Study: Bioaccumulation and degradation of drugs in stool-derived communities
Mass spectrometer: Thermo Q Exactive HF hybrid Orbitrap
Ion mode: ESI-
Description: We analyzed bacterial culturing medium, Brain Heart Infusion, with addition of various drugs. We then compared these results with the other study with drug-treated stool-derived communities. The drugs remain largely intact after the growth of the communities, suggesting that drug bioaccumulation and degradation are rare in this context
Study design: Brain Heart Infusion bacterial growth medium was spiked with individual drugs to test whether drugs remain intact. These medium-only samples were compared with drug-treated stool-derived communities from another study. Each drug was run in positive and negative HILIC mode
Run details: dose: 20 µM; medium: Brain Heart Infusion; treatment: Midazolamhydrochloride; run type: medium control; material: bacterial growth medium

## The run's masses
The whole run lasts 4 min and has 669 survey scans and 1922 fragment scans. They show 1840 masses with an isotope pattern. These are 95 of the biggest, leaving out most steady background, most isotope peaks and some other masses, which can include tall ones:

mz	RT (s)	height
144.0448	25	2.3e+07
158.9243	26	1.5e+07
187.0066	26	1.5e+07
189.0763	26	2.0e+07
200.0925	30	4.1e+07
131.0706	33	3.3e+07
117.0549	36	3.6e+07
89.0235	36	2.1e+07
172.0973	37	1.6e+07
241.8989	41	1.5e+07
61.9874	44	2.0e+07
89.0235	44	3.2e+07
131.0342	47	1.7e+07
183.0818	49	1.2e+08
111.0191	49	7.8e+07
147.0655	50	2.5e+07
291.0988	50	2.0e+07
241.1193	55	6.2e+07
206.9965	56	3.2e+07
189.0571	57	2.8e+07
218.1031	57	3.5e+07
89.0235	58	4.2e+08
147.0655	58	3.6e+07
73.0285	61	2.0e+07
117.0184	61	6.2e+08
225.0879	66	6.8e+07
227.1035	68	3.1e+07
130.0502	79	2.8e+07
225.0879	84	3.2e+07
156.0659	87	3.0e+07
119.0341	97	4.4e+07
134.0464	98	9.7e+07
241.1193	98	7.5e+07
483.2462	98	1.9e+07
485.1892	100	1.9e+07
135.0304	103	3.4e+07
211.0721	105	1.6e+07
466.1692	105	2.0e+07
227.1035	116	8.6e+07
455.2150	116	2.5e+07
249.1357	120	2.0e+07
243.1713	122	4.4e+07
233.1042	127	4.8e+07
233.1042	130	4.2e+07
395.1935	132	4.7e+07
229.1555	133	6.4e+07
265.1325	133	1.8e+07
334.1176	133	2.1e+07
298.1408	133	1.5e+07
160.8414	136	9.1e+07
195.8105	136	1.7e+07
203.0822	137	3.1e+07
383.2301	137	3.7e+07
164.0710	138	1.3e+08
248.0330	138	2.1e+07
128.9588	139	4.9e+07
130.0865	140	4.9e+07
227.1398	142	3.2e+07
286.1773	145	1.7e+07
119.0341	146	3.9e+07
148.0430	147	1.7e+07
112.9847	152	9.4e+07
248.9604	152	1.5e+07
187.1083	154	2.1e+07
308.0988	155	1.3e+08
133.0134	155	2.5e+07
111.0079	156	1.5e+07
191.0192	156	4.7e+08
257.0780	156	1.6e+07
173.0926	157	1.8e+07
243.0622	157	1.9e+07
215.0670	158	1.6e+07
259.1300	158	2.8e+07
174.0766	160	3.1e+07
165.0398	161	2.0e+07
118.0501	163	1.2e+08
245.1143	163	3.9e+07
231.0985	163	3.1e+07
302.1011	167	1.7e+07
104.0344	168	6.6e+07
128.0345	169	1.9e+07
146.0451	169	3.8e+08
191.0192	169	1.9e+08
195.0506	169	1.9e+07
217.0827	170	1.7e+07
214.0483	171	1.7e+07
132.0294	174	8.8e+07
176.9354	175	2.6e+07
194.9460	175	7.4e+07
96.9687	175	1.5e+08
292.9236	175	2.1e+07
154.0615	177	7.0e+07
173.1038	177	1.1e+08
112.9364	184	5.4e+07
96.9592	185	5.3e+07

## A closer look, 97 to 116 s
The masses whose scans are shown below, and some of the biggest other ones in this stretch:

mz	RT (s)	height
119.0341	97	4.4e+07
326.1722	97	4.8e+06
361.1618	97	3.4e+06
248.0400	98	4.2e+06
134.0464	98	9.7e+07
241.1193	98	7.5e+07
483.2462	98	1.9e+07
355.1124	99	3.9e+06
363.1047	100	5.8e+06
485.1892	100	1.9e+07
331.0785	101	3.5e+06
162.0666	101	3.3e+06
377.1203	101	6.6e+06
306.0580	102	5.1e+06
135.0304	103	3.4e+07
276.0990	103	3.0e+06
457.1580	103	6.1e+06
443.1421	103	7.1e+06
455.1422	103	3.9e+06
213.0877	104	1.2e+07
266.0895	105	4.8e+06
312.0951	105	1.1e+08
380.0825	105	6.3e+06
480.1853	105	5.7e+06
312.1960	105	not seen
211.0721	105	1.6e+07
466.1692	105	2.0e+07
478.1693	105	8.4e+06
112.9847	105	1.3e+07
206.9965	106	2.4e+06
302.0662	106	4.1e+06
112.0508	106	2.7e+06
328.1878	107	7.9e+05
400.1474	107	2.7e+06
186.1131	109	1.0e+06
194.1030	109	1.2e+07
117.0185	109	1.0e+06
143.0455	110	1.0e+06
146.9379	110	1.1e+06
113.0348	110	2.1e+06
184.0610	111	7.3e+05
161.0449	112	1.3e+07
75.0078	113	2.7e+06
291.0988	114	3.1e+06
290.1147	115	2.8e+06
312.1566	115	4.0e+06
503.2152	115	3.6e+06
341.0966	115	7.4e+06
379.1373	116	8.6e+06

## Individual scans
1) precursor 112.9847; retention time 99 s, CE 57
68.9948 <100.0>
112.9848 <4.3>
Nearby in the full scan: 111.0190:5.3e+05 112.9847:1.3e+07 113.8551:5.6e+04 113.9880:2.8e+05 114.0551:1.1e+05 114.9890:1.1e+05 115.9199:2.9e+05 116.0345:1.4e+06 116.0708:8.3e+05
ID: Likely Trifluoroacetic acid, O=C(O)C(F)(F)F (C2HF3O2, [M-H]-). Estimated probability 0.77. Likely class: Carboxylic acids and derivatives.
Ranked candidates for C2HF3O2 [M-H]-:
  Trifluoroacetic acid, O=C(O)C(F)(F)F, p=77%
  something else, p=23%
Peak formulas, by exact mass:
  68.9948 CF3- (loss of CO2)
  112.9848 precursor

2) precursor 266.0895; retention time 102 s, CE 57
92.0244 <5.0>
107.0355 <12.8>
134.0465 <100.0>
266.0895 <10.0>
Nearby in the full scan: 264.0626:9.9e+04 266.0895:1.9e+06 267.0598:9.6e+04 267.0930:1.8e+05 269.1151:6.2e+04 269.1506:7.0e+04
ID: Likely Adenosine, Nc1ncnc2c1ncn2C1OC(CO)C(O)C1O (C10H13N5O4, [M-H]-). Estimated probability 0.78.
Ranked candidates for C10H13N5O4 [M-H]-:
  Adenosine, Nc1ncnc2c1ncn2C1OC(CO)C(O)C1O, p=78%
  something else, p=22%
Peak formulas, by exact mass:
  92.0244 C4H2N3-
  134.0465 C5H4N5- deprotonated adenine
  266.0895 precursor

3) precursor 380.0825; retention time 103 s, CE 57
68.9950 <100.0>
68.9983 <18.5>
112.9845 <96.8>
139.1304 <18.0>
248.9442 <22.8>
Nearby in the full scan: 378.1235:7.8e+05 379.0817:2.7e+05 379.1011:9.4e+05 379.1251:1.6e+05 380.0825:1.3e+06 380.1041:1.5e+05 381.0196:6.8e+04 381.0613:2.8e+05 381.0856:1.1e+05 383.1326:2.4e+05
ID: Elutes with scan 2, and the two masses fit one molecule, C10H13N5O4, as [M-H]- there and [M+CF3COO]- here. Likely Adenosine, Nc1ncnc2c1ncn2C1OC(CO)C(O)C1O (C10H13N5O4, [M+CF3COO]-). This ion alone may not settle the call. Estimated probability 0.73.
Peak formulas, by exact mass:
  68.9950 CF3-
  112.9845 C2F3O2-

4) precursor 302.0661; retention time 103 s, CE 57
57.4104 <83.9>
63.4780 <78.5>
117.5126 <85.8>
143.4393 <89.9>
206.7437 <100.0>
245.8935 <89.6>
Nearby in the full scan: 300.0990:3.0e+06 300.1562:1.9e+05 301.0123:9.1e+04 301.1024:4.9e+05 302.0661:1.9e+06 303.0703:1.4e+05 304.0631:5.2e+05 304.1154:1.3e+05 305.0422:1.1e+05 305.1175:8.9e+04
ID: Appears at about the same time as scan 2, and the two masses fit one molecule, C10H13N5O4, as [M-H]- there and [M+Cl]- here. That would make the ion C10H13ClN5O4-.

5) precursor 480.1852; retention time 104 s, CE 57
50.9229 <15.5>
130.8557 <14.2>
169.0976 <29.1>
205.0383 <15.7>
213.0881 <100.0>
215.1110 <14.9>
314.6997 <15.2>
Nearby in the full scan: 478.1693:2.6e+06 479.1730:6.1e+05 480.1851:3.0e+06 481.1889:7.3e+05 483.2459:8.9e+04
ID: No formula scored well. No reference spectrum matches.

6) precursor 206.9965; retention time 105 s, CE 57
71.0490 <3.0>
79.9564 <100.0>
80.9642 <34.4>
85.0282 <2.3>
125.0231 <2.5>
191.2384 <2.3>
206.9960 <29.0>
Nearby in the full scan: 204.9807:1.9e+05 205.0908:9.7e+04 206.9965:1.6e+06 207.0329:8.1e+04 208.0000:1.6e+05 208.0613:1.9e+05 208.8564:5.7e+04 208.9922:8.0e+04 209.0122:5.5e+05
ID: Likely formula C6H8O6S ([M-H]-, ion C6H7O6S-). Estimated probability 0.99.
Ranked candidates for C6H8O6S [M-H]-:
  furaneol sulfate, CC1=C(OS(=O)(=O)O)C(=O)C(C)O1, p=10%
  4.5-Dimethyl-3-hydroxy-2,5-dihydrofuran-2-one sulfate, CC1=C(OS(=O)(=O)O)C(=O)OC1C, p=8%
  something else, p=82%
Peak formulas, by exact mass:
  80.9642 HO3S-
  206.9960 precursor

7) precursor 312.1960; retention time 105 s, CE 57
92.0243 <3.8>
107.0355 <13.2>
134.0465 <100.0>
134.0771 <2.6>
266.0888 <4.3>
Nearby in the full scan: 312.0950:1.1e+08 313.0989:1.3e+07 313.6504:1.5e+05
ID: Tentative formulas, best first: C12H30N3O4S- 0.29. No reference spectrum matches.

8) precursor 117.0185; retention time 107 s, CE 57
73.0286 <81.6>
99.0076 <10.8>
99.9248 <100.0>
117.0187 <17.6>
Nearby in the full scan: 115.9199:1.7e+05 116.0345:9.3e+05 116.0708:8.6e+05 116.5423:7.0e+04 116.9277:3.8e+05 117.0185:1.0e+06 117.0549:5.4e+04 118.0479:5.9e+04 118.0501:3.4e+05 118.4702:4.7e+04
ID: Likely Succinic acid, O=C(O)CCC(=O)O (C4H6O4, [M-H]-).

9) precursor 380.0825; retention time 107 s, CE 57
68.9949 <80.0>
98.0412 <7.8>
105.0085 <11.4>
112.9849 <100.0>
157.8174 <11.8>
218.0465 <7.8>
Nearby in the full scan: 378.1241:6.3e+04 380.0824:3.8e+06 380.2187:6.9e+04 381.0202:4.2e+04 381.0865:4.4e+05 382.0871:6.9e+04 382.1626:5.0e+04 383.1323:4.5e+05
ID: Comes out with scan 2, and together they fit one molecule, C10H13N5O4, as [M-H]- there and [M+CF3COO]- here. Likely Adenosine, Nc1ncnc2c1ncn2C1OC(CO)C(O)C1O (C10H13N5O4, [M+CF3COO]-). This ion alone may not settle the call. Estimated probability 0.72.
Peak formulas, by exact mass:
  68.9949 CF3-
  112.9849 C2F3O2-

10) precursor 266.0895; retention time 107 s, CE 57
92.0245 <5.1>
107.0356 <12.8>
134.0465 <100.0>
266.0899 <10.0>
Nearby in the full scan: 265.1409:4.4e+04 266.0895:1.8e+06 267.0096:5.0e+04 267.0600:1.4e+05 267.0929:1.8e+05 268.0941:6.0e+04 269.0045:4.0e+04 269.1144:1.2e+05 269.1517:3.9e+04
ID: Likely Adenosine, Nc1ncnc2c1ncn2C1OC(CO)C(O)C1O (C10H13N5O4, [M-H]-). Estimated probability 0.78.
Ranked candidates for C10H13N5O4 [M-H]-:
  Adenosine, Nc1ncnc2c1ncn2C1OC(CO)C(O)C1O, p=78%
  something else, p=22%
Peak formulas, by exact mass:
  92.0245 C4H2N3-
  134.0465 C5H4N5- deprotonated adenine
  266.0899 precursor

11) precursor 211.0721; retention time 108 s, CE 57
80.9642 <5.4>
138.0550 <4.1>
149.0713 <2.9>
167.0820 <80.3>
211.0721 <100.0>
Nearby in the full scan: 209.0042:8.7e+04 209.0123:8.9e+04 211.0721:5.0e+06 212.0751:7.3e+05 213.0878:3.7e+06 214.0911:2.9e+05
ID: Likely formula C9H12N2O4 ([M-H]-, ion C9H11N2O4-). Estimated probability 0.99.
Peak formulas, by exact mass:
  138.0550 C7H8NO2- (loss of C2H3NO2)
  167.0820 C8H11N2O2- (loss of CO2)
  211.0721 precursor

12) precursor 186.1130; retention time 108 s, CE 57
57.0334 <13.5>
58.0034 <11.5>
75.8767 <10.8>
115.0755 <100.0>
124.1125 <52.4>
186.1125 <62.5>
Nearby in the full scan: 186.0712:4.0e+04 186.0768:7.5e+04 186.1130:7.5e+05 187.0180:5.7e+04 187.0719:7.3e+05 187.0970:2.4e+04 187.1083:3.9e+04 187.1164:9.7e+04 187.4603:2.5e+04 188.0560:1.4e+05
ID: Likely formula C9H17NO3 ([M-H]-, ion C9H16NO3-). Estimated probability 0.76.
Peak formulas, by exact mass:
  57.0334 C3H5O-
  115.0755 C6H11O2- (loss of C3H5NO)
  124.1125 C8H14N- (loss of CH2O3)
  186.1125 precursor

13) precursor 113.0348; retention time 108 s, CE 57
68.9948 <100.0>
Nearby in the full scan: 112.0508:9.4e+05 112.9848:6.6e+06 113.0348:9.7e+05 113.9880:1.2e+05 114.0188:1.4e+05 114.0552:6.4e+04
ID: The ion is C4H5N2O2-. May be an in-source fragment. Much of the strong signal is not assigned to this ion. The spectrum may be mixed.

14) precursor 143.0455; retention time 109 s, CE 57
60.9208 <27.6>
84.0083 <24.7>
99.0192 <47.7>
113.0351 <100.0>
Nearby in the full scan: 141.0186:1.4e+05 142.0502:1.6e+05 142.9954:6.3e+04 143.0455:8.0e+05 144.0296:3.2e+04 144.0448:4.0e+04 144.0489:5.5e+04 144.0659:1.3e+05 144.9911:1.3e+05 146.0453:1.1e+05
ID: Tentative composition C5H7N2O3-. Estimated probability 0.60.
Peak formulas, by exact mass:
  84.0083 C3H2NO2- (loss of C2H5NO)
  99.0192 C3H3N2O2- (loss of C2H4O)
  113.0351 C4H5N2O2- (loss of CH2O)

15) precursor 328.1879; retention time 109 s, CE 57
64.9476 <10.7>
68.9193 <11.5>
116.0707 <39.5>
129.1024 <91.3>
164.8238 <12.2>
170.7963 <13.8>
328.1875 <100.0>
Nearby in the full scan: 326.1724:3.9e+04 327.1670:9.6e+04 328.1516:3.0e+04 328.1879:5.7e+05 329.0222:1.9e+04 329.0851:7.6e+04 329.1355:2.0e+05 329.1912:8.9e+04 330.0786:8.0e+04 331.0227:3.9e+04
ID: The ion is C15H26N3O5-. A better scan would help confirm this. Estimated probability 0.92.
Peak formulas, by exact mass:
  116.0707 C5H10NO2-
  129.1024 C6H13N2O-
  328.1875 precursor

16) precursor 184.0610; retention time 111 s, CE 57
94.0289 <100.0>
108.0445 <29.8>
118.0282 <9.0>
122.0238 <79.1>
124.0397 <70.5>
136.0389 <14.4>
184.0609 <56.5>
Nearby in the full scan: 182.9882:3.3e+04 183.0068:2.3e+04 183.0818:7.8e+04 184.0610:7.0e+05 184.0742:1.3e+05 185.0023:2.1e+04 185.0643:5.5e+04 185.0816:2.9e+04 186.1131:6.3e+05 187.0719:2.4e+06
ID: The ion is C8H10NO4-. Estimated probability 1.00.
Peak formulas, by exact mass:
  94.0289 C5H4NO- (loss of C3H6O3)
  108.0445 C6H6NO- (loss of C2H4O3)
  118.0282 C7H4NO-
  122.0238 C6H4NO2- (loss of C2H6O2)
  124.0397 C6H6NO2- (loss of C2H4O2)
  136.0389 C7H6NO2- (loss of CH4O2)
  184.0609 precursor

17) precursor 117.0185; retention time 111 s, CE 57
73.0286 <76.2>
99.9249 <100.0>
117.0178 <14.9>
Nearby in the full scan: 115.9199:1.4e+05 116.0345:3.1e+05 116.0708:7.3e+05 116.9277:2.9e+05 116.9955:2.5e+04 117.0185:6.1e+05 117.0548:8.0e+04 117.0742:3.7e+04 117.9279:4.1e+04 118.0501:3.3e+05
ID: The ion is C4H5O4-.

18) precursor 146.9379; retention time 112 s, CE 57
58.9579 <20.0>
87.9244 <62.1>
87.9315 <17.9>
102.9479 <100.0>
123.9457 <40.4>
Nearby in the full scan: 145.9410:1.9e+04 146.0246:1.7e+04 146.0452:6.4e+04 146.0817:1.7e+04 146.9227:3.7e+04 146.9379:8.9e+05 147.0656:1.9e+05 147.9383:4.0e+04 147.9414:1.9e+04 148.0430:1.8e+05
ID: Likely iron adduct ion: FeC2H3O4-. Estimated probability 0.96.

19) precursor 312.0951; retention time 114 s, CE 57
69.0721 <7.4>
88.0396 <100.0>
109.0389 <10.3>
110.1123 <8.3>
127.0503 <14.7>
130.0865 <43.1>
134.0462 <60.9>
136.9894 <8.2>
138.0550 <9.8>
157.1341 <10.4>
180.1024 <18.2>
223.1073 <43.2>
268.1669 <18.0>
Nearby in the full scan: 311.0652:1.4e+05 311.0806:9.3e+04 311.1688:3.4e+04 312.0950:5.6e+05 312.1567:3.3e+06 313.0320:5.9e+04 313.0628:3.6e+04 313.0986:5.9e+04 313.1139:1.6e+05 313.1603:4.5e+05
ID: Appears at about the same time as scan 2, and together they fit one molecule, C10H13N5O4, as [M-H]- there and [M+HCOO]- here. That would make the ion C11H14N5O6-.
Peak formulas, by exact mass:
  88.0396 C3H6NO2-
  109.0389 C5H5N2O-
  127.0503 C5H7N2O2-
  138.0550 C7H8NO2-

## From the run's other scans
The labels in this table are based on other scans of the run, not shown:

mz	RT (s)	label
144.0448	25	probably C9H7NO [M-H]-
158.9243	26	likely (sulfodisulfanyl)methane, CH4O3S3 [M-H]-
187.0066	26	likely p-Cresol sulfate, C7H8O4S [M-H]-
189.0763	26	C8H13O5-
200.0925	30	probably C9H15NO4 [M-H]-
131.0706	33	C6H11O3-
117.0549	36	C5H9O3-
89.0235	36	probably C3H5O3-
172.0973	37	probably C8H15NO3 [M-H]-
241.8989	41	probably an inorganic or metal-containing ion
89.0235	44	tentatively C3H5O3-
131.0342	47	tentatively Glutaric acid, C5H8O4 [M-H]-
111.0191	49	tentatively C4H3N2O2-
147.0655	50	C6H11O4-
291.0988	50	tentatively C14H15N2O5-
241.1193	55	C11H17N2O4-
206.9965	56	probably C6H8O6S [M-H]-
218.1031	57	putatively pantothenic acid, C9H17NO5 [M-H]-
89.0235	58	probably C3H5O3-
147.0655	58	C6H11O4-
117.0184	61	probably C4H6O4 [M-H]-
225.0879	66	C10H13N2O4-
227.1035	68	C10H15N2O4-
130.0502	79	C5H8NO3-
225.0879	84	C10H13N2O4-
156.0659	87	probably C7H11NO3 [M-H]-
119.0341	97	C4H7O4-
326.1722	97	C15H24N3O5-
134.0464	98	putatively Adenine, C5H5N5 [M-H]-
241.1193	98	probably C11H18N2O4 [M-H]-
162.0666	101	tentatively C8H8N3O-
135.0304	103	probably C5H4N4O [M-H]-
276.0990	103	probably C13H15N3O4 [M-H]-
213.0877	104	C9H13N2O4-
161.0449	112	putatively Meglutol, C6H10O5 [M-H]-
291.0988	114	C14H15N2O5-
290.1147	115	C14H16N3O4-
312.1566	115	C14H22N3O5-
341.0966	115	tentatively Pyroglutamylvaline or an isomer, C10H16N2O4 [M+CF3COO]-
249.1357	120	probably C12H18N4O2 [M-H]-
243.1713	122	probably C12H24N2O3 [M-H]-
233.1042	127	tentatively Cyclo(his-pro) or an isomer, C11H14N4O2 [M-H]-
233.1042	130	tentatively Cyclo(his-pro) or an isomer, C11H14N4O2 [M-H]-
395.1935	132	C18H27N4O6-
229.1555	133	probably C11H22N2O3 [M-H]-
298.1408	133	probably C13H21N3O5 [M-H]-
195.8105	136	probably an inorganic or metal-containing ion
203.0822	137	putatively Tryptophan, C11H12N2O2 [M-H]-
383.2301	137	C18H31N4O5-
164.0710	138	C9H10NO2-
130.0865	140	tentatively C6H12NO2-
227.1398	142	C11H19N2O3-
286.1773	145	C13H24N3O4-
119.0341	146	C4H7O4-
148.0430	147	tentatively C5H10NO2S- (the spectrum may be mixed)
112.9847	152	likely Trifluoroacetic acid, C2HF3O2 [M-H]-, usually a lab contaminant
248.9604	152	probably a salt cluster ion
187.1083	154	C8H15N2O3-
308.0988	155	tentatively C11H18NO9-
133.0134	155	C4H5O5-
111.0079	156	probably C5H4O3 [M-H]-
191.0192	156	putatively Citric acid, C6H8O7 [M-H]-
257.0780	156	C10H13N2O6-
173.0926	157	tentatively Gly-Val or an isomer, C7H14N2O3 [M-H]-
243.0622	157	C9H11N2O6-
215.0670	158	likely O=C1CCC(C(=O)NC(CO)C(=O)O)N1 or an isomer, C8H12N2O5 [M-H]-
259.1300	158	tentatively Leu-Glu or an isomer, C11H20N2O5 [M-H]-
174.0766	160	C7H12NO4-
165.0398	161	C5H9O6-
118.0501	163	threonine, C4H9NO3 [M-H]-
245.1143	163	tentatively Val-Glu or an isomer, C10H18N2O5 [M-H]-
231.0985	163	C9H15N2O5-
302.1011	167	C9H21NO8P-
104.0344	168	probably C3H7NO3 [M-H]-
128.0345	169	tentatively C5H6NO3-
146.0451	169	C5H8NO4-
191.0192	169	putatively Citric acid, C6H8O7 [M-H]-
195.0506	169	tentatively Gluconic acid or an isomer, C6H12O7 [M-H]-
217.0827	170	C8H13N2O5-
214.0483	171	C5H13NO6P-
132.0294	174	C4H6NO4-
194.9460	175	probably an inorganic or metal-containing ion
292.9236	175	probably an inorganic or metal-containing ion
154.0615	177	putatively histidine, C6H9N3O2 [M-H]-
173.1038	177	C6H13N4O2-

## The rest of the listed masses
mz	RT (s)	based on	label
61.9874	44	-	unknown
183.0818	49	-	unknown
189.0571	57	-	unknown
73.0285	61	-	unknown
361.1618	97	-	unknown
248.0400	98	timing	probably [M+CF3COO]- of the molecule that gives 134.0464 (putatively Adenine)
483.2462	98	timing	probably [2M-H]- of the molecule that gives 241.1193 (C11H18N2O4)
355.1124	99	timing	probably [M+CF3COO]- of the molecule that gives 241.1193 (C11H18N2O4)
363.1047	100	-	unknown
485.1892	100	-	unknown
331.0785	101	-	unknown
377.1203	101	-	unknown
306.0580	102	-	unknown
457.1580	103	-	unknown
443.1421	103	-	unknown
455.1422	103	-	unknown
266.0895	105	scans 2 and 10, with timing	probably [M-H]- of the molecule that gives 380.0825 (likely Adenosine)
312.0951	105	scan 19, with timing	probably [M+HCOO]- of the molecule that gives 380.0825 (likely Adenosine)
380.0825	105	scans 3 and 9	likely Adenosine, C10H13N5O4 [M+CF3COO]-
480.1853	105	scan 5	unknown
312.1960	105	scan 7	unknown
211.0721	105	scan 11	probably C9H12N2O4 [M-H]-
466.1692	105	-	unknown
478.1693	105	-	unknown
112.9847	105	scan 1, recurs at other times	likely Trifluoroacetic acid, C2HF3O2 [M-H]-, usually a lab contaminant (perhaps background, or a peak's tail)
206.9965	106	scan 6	probably C6H8O6S [M-H]-
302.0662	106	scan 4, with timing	probably [M+Cl]- of the molecule that gives 380.0825 (likely Adenosine)
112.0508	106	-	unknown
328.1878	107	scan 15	probably C15H26N3O5-
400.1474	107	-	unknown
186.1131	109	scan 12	probably C9H17NO3 [M-H]-
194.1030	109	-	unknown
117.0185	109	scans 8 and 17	likely Succinic acid, C4H6O4 [M-H]-
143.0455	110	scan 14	tentatively C5H7N2O3-
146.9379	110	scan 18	probably an iron adduct ion
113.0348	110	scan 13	probably C4H5N2O2- (the spectrum may be mixed)
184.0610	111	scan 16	C8H10NO4-
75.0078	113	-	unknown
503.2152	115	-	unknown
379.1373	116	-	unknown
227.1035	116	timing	probably [M-H]- of the molecule that gives 341.0966 (tentatively Pyroglutamylvaline or an isomer)
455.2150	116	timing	probably [2M-H]- of the molecule that gives 341.0966 (tentatively Pyroglutamylvaline or an isomer)
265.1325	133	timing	probably [M+Cl]- of the molecule that gives 229.1555 (C11H22N2O3)
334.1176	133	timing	probably [M+Cl]- of the molecule that gives 298.1408 (C13H21N3O5)
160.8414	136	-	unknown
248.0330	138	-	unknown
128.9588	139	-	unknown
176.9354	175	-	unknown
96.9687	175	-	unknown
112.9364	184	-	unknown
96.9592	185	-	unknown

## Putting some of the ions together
- At 98 s, 2 masses probably come from one molecule, putatively Adenine (C5H5N5): 134.0464 [M-H]- and 248.0400 [M+CF3COO]-.
- At 98 s, 3 masses probably come from one molecule, C11H18N2O4: 241.1193 [M-H]-, 355.1124 [M+CF3COO]- and 483.2462 [2M-H]-.
- At 105 s, 4 masses probably come from one molecule, likely Adenosine (C10H13N5O4): 380.0825 [M+CF3COO]-, 266.0895 [M-H]-, 312.0951 [M+HCOO]- and 302.0662 [M+Cl]-.
- At 115 s, 3 masses probably come from one molecule, tentatively Pyroglutamylvaline or an isomer (C10H16N2O4): 341.0966 [M+CF3COO]-, 227.1035 [M-H]- and 455.2150 [2M-H]-.
- At 133 s, 2 masses probably come from one molecule, C11H22N2O3: 229.1555 [M-H]- and 265.1325 [M+Cl]-.
- At 133 s, 2 masses probably come from one molecule, C13H21N3O5: 298.1408 [M-H]- and 334.1176 [M+Cl]-.